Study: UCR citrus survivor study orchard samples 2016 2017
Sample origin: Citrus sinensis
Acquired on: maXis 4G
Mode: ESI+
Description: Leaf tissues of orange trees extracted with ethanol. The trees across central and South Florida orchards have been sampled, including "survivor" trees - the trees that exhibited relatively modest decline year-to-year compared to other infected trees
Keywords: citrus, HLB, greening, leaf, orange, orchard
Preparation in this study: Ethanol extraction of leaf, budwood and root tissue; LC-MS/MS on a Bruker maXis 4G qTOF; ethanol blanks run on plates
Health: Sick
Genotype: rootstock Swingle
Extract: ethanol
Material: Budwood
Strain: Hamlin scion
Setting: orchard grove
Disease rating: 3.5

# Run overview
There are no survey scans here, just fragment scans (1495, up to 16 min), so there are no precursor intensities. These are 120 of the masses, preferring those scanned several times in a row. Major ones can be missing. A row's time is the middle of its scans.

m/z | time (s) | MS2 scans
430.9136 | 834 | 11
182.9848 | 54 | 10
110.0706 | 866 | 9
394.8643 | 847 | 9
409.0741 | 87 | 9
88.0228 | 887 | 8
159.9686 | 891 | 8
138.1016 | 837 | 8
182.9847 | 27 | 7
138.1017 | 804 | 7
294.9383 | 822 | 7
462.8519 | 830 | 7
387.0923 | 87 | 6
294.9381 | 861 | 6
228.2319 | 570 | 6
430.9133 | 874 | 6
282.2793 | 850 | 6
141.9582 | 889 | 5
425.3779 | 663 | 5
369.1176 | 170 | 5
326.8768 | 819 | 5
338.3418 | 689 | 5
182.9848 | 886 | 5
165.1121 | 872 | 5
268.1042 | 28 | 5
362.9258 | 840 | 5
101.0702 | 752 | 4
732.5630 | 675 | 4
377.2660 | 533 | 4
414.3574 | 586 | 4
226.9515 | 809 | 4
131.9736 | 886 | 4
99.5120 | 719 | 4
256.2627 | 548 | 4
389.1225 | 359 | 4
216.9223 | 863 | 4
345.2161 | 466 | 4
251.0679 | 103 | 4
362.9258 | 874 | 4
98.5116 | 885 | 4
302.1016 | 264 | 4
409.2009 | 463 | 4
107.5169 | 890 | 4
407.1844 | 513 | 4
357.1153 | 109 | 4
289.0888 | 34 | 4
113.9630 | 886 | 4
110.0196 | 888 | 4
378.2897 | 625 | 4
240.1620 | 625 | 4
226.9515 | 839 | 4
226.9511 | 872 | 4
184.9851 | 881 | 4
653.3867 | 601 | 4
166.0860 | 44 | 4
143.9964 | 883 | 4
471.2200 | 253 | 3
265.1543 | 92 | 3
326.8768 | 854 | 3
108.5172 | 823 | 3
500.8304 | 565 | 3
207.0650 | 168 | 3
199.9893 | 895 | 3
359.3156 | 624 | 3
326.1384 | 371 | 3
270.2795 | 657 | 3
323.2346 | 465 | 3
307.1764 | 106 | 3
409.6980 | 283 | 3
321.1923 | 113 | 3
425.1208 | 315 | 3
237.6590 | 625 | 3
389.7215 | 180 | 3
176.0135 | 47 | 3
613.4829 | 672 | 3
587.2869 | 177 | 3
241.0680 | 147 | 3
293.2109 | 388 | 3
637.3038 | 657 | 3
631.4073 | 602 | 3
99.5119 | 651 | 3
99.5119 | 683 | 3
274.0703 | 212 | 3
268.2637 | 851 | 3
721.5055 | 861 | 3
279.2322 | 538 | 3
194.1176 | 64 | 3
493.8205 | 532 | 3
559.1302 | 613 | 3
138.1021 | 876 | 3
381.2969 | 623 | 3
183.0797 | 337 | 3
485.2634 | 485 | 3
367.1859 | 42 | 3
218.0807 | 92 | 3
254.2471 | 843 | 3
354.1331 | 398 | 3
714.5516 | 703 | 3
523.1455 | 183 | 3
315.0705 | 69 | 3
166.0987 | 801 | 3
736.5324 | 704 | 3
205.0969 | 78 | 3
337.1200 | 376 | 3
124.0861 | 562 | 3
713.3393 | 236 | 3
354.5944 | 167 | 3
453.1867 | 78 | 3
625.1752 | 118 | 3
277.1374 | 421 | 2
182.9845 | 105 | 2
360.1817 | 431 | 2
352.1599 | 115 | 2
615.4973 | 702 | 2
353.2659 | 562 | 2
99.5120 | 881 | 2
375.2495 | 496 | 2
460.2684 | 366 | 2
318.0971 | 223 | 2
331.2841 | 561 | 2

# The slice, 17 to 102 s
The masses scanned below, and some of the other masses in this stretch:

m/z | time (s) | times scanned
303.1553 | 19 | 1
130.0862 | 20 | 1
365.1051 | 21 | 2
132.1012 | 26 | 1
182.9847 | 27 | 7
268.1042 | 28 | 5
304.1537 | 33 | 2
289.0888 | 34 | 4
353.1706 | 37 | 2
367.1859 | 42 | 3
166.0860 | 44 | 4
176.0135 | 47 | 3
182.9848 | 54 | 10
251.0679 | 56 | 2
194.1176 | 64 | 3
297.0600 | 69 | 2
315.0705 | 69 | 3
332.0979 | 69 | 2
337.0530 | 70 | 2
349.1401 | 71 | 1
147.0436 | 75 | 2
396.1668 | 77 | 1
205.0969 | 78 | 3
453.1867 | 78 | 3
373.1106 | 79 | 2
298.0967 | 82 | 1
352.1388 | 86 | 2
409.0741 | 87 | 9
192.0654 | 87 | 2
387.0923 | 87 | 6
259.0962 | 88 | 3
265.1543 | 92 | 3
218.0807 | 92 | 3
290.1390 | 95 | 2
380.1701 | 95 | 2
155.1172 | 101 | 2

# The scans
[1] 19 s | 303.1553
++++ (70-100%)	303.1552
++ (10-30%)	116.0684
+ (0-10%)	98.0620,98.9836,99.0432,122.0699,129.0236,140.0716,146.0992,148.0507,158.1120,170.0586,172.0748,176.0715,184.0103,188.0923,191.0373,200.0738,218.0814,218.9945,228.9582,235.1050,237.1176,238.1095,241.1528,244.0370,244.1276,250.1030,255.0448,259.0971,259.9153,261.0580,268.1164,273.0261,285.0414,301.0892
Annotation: Mass differences fit H2O + NH3 to 268.1164. Low-mass fragments fit 140.0716 C7H10NO2+.

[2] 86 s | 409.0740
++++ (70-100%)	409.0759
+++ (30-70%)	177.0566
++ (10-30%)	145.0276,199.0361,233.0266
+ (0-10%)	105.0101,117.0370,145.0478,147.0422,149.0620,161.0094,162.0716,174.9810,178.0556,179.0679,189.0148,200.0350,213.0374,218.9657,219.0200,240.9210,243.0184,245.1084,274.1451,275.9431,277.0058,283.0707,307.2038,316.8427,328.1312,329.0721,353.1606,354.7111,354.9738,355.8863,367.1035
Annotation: Composition C16H18NaO11+; not identified further. Confidence 0.97. Class: Organooxygen compounds. A better scan would help confirm this.
Peaks:
- 409.0759 = precursor
- 233.0266 = C6H10NaO8+
- 199.0361 = C10H8NaO3+
- 189.0148 = C8H6NaO4+
- 179.0679 = C8H12NaO3+
- 147.0422 = C7H8NaO2+
- 145.0478 = C4H10NaO4+
- 145.0276 = C9H5O2+

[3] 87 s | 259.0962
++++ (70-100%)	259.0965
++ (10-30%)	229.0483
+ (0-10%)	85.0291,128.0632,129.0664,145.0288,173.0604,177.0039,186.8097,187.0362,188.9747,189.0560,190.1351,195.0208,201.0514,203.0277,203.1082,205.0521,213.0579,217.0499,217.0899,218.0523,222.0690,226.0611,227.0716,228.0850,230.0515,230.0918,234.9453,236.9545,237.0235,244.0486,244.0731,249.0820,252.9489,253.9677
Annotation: Likely formula C15H14O4 ([M+H]+, ion C15H15O4+). Confidence 0.86.
Chance of each structure for C15H14O4 [M+H]+:
- 0.06 Xanthoxyletin, COc1c2c(cc3oc(=O)ccc13)OC(C)(C)C=C2
- 0.06 5-Methoxyseselin, COc1cc2c(c3oc(=O)ccc13)C=CC(C)(C)O2
- 0.03 Alloxanthoxyletin, COc1cc2oc(=O)ccc2c2c1C=CC(C)(C)O2
- 0.85 none of these
Peaks:
- 259.0965 = precursor
- 229.0483 = C13H9O4+ loss of C2H6
- 227.0716 = C14H11O3+ loss of CH4O
- 217.0499 = C12H9O4+ loss of C3H6
- 189.0560 = C11H9O3+ loss of C4H6O
- 173.0604 = C11H9O2+ loss of C4H6O2
- 145.0288 = C9H5O2+
- 85.0291 = C4H5O2+

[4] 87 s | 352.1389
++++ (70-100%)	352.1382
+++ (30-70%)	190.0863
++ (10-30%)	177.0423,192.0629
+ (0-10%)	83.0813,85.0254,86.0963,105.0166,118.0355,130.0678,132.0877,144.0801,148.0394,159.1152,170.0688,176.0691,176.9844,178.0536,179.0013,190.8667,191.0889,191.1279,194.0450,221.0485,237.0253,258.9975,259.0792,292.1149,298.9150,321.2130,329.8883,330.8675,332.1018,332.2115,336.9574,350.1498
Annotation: Tentative composition C17H22NO7+. Confidence 0.68.
Peaks:
- 352.1382 = precursor
- 194.0450 = C9H8NO4+
- 190.0863 = C11H12NO2+
- 144.0801 = C10H10N+

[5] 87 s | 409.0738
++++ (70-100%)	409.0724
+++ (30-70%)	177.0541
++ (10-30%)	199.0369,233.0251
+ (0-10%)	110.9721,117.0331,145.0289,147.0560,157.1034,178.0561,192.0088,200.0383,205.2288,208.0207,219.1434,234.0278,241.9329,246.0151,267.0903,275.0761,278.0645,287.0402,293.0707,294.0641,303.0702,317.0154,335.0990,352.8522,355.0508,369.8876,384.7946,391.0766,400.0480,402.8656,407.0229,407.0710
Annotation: Tentative composition C16H18NaO11+. Confidence 0.68.
Chance of each structure for C16H18O11 [M+Na]+:
- 0.19 O-Feruloylgalactaric acid, COc1cc(C=CC(=O)OC(C(=O)O)C(O)C(O)C(O)C(=O)O)ccc1O
- 0.81 none of these
Peaks:
- 409.0724 = precursor
- 317.0154 = C11H9O11+ loss of C5H9Na
- 287.0402 = C11H11O9+
- 275.0761 = C11H15O8+
- 233.0251 = C6H10NaO8+
- 177.0541 = C10H9O3+
- 145.0289 = C9H5O2+
- 117.0331 = C8H5O+

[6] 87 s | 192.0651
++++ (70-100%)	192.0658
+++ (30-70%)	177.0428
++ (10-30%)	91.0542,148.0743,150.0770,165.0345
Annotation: Tentative composition C10H10NO3+. Confidence 0.85.
Chance of each structure for C10H9NO3 [M+H]+:
- 0.05 6-hydroxy-5-methoxy-1H-quinolin-4-one, COc1c(O)ccc2[nH]ccc(=O)c12
- 0.05 6-methoxyisoquinoline-4,5-diol, COc1ccc2cncc(O)c2c1O
- 0.04 8-amino-7-methoxychromen-4-one, COc1ccc2c(=O)ccoc2c1N
- 0.86 none of these
Peaks:
- 192.0658 = precursor
- 148.0743 = C9H10NO+ loss of CO2
- 91.0542 = C7H7+

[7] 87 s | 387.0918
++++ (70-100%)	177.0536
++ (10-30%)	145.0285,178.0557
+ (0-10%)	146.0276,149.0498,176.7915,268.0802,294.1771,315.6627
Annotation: Likely formula C16H18O11 ([M+H]+, ion C16H19O11+). A better scan would help confirm this. Confidence 0.92.
Chance of each structure for C16H18O11 [M+H]+:
- 0.26 O-Feruloylgalactaric acid, COc1cc(C=CC(=O)OC(C(=O)O)C(O)C(O)C(O)C(=O)O)ccc1O
- 0.74 none of these
Peaks:
- 177.0536 = C10H9O3+
- 145.0285 = C9H5O2+

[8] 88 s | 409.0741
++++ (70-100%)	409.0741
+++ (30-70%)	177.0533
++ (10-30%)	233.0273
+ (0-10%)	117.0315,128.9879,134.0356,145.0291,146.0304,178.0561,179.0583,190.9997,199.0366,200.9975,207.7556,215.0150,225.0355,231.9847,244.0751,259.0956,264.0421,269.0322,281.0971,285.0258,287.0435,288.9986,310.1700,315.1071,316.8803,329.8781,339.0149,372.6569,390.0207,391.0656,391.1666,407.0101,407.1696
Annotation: Elutes with scan 7, and the two masses fit one molecule, C16H18O11, as [M+H]+ there and [M+Na]+ here. Likely O-Feruloylgalactaric acid, COc1cc(C=CC(=O)OC(C(=O)O)C(O)C(O)C(O)C(=O)O)ccc1O (C16H18O11, [M+Na]+). Confidence 0.81. Class: Organooxygen compounds.
Chance of each structure for C16H18O11 [M+Na]+:
- 0.81 O-Feruloylgalactaric acid, COc1cc(C=CC(=O)OC(C(=O)O)C(O)C(O)C(O)C(=O)O)ccc1O
- 0.19 none of these
Peaks:
- 409.0741 = precursor
- 391.0656 = C16H16NaO10+ loss of H2O
- 215.0150 = C6H8NaO7+
- 199.0366 = C10H8NaO3+
- 145.0291 = C9H5O2+
- 117.0315 = C6H6NaO+

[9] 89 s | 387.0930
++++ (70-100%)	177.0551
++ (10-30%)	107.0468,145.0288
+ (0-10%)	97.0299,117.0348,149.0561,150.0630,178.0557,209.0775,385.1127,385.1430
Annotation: Elutes with scan 8, and the two masses fit one molecule, C16H18O11, as [M+Na]+ there and [M+H]+ here. So this ion is probably C16H19O11+.
Chance of each structure for C16H18O11 [M+H]+:
- 0.26 O-Feruloylgalactaric acid, COc1cc(C=CC(=O)OC(C(=O)O)C(O)C(O)C(O)C(=O)O)ccc1O
- 0.74 none of these
Peaks:
- 177.0551 = C10H9O3+
- 145.0288 = C9H5O2+

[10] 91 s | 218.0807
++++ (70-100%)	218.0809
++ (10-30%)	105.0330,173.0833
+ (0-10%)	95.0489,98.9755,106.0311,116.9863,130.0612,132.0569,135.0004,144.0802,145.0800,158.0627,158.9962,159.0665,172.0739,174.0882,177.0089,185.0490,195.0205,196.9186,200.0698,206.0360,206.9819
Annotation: [M+H]+ of C12H11NO3; best candidate, uncertain: 2-(1-methyl-4-oxoquinolin-2-yl)acetic acid, Cn1c(CC(=O)O)cc(=O)c2ccccc21. Confidence 0.52.
Chance of each structure for C12H11NO3 [M+H]+:
- 0.52 2-(1-methyl-4-oxoquinolin-2-yl)acetic acid, Cn1c(CC(=O)O)cc(=O)c2ccccc21
- 0.06 2-(1-methyl-2-oxoquinolin-4-yl)acetic acid, Cn1c(=O)cc(CC(=O)O)c2ccccc21
- 0.42 none of these
Peaks:
- 218.0809 = precursor
- 200.0698 = C12H10NO2+ loss of H2O
- 172.0739 = C11H10NO+ loss of CH2O2
- 144.0802 = C10H10N+ loss of C2H2O3
- 105.0330 = C7H5O+
- 95.0489 = C6H7O+

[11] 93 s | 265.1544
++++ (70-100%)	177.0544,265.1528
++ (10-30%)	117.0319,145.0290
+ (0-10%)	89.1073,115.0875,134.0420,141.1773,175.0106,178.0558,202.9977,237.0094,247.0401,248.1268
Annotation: Likely Feruloylputrescine, COc1cc(C=CC(=O)NCCCCN)ccc1O (C14H20N2O3, [M+H]+). A better scan would help confirm this. Confidence 0.74.
Chance of each structure for C14H20N2O3 [M+H]+:
- 0.74 Feruloylputrescine, COc1cc(C=CC(=O)NCCCCN)ccc1O
- 0.26 none of these
Peaks:
- 265.1528 = precursor
- 248.1268 = C14H18NO3+ loss of NH3
- 177.0544 = C10H9O3+ feruloyl acylium
- 145.0290 = C9H5O2+
- 117.0319 = C8H5O+
- 89.1073 = C4H13N2+ (piece *NCCCCN)

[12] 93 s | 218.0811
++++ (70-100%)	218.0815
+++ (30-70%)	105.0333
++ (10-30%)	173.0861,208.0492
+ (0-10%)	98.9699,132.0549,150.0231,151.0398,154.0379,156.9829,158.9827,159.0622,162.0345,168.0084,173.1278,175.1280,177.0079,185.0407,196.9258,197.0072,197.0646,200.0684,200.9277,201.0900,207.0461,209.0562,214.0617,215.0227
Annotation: Tentative composition C12H12NO3+.

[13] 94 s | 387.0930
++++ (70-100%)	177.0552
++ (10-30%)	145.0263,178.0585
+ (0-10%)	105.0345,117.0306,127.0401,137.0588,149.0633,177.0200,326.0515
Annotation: Elutes with scan 8, and the two masses fit one molecule, C16H18O11, as [M+Na]+ there and [M+H]+ here. The ion is then C16H19O11+.
Chance of each structure for C16H18O11 [M+H]+:
- 0.26 O-Feruloylgalactaric acid, COc1cc(C=CC(=O)OC(C(=O)O)C(O)C(O)C(O)C(=O)O)ccc1O
- 0.74 none of these
Peaks:
- 177.0552 = C10H9O3+

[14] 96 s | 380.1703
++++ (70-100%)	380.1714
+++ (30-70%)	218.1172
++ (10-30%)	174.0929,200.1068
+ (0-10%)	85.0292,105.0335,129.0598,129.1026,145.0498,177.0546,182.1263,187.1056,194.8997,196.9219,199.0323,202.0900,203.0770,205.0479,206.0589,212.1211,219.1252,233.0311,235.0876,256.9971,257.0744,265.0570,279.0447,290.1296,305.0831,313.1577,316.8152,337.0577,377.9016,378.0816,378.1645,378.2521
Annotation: Tentative composition C19H26NO7+. Confidence 0.62.
Chance of each structure for C19H25NO7 [M+H]+:
- 0.13 Bruceolline M, CC(C)(O)C(=O)Cc1cn(C2OC(CO)C(O)C(O)C2O)c2ccccc12
- 0.87 none of these
Peaks:
- 380.1714 = precursor
- 218.1172 = C13H16NO2+
- 206.0589 = C14H8NO+
- 205.0479 = C11H9O4+
- 200.1068 = C13H14NO+
- 177.0546 = C10H9O3+
- 145.0498 = C6H9O4+
- 105.0335 = C7H5O+
- 85.0292 = C4H5O2+

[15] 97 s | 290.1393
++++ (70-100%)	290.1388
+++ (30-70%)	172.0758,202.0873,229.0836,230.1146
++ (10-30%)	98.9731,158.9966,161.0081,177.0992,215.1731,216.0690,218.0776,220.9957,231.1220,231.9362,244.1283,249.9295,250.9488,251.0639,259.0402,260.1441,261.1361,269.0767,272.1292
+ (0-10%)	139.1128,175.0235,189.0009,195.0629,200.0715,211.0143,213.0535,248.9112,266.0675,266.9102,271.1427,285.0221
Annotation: Tentative composition C16H20NO4+.

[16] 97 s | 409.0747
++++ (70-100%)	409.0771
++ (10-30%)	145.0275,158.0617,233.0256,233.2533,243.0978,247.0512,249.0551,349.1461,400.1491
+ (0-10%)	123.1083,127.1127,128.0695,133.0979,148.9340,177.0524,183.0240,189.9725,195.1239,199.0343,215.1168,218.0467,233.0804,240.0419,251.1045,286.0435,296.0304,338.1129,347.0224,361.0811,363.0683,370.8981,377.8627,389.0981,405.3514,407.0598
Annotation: Elutes with scan 7, and the two masses fit one molecule, C16H18O11, as [M+H]+ there and [M+Na]+ here. That would make the ion C16H18NaO11+.

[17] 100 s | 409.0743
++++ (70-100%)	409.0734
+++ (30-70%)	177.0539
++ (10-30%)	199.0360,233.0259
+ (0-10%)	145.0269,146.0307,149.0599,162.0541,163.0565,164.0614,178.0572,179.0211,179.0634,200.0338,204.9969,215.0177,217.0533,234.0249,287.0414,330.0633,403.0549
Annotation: This mass peaks at the same time as that of scan 7, and the two masses fit one molecule, C16H18O11, as [M+H]+ there and [M+Na]+ here. Likely O-Feruloylgalactaric acid, COc1cc(C=CC(=O)OC(C(=O)O)C(O)C(O)C(O)C(=O)O)ccc1O (C16H18O11, [M+Na]+). Confidence 0.84. Class: Organooxygen compounds.
Chance of each structure for C16H18O11 [M+Na]+:
- 0.84 O-Feruloylgalactaric acid, COc1cc(C=CC(=O)OC(C(=O)O)C(O)C(O)C(O)C(=O)O)ccc1O
- 0.16 none of these
Peaks:
- 409.0734 = precursor
- 233.0259 = C6H10NaO8+
- 217.0533 = C5H13O9+
- 199.0360 = C10H8NaO3+
- 177.0539 = C10H9O3+ feruloyl acylium
- 149.0599 = C9H9O2+ (piece *C=Cc1ccc(O)c(OC)c1)

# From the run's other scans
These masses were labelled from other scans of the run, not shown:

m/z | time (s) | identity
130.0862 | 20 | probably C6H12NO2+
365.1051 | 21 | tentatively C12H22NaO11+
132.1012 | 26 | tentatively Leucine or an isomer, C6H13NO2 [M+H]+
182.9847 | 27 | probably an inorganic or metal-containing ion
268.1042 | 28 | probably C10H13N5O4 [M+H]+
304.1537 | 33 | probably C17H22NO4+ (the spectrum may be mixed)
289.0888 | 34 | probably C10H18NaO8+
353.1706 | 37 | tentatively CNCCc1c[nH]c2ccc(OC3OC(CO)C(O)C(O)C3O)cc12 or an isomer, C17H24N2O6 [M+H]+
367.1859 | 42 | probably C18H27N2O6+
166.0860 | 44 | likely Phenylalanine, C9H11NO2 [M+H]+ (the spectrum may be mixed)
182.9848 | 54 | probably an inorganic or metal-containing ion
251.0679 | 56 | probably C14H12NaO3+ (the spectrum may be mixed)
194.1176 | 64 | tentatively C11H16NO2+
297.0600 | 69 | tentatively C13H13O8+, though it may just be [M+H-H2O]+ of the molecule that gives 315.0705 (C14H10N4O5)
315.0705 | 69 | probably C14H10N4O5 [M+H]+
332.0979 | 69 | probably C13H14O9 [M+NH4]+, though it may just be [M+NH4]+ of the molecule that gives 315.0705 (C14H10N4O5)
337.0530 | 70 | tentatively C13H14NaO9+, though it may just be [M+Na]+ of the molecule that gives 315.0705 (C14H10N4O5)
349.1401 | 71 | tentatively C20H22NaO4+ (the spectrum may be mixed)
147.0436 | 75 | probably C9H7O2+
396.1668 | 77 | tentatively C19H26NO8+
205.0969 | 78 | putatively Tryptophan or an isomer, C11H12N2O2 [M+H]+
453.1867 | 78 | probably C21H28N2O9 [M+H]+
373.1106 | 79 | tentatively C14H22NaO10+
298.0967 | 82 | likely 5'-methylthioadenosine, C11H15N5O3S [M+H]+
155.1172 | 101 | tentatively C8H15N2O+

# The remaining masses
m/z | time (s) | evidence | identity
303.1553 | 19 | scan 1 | unassigned
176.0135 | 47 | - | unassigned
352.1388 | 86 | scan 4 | tentatively C17H22NO7+
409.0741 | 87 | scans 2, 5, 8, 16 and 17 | likely O-Feruloylgalactaric acid, C16H18O11 [M+Na]+
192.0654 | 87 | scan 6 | tentatively C10H10NO3+
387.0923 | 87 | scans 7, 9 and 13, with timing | probably [M+H]+ of the molecule that gives 409.0741 (likely O-Feruloylgalactaric acid)
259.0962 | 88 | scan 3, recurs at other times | probably C15H14O4 [M+H]+ (perhaps background, or a peak's tail)
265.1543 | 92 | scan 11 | likely Feruloylputrescine, C14H20N2O3 [M+H]+
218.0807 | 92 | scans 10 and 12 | tentatively 2-(1-methyl-4-oxoquinolin-2-yl)acetic acid, C12H11NO3 [M+H]+
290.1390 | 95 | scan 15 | tentatively C16H20NO4+
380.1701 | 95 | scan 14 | tentatively C19H26NO7+

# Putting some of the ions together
- At 87 s, 2 masses probably come from one molecule, likely O-Feruloylgalactaric acid (C16H18O11): 409.0741 [M+Na]+ and 387.0923 [M+H]+.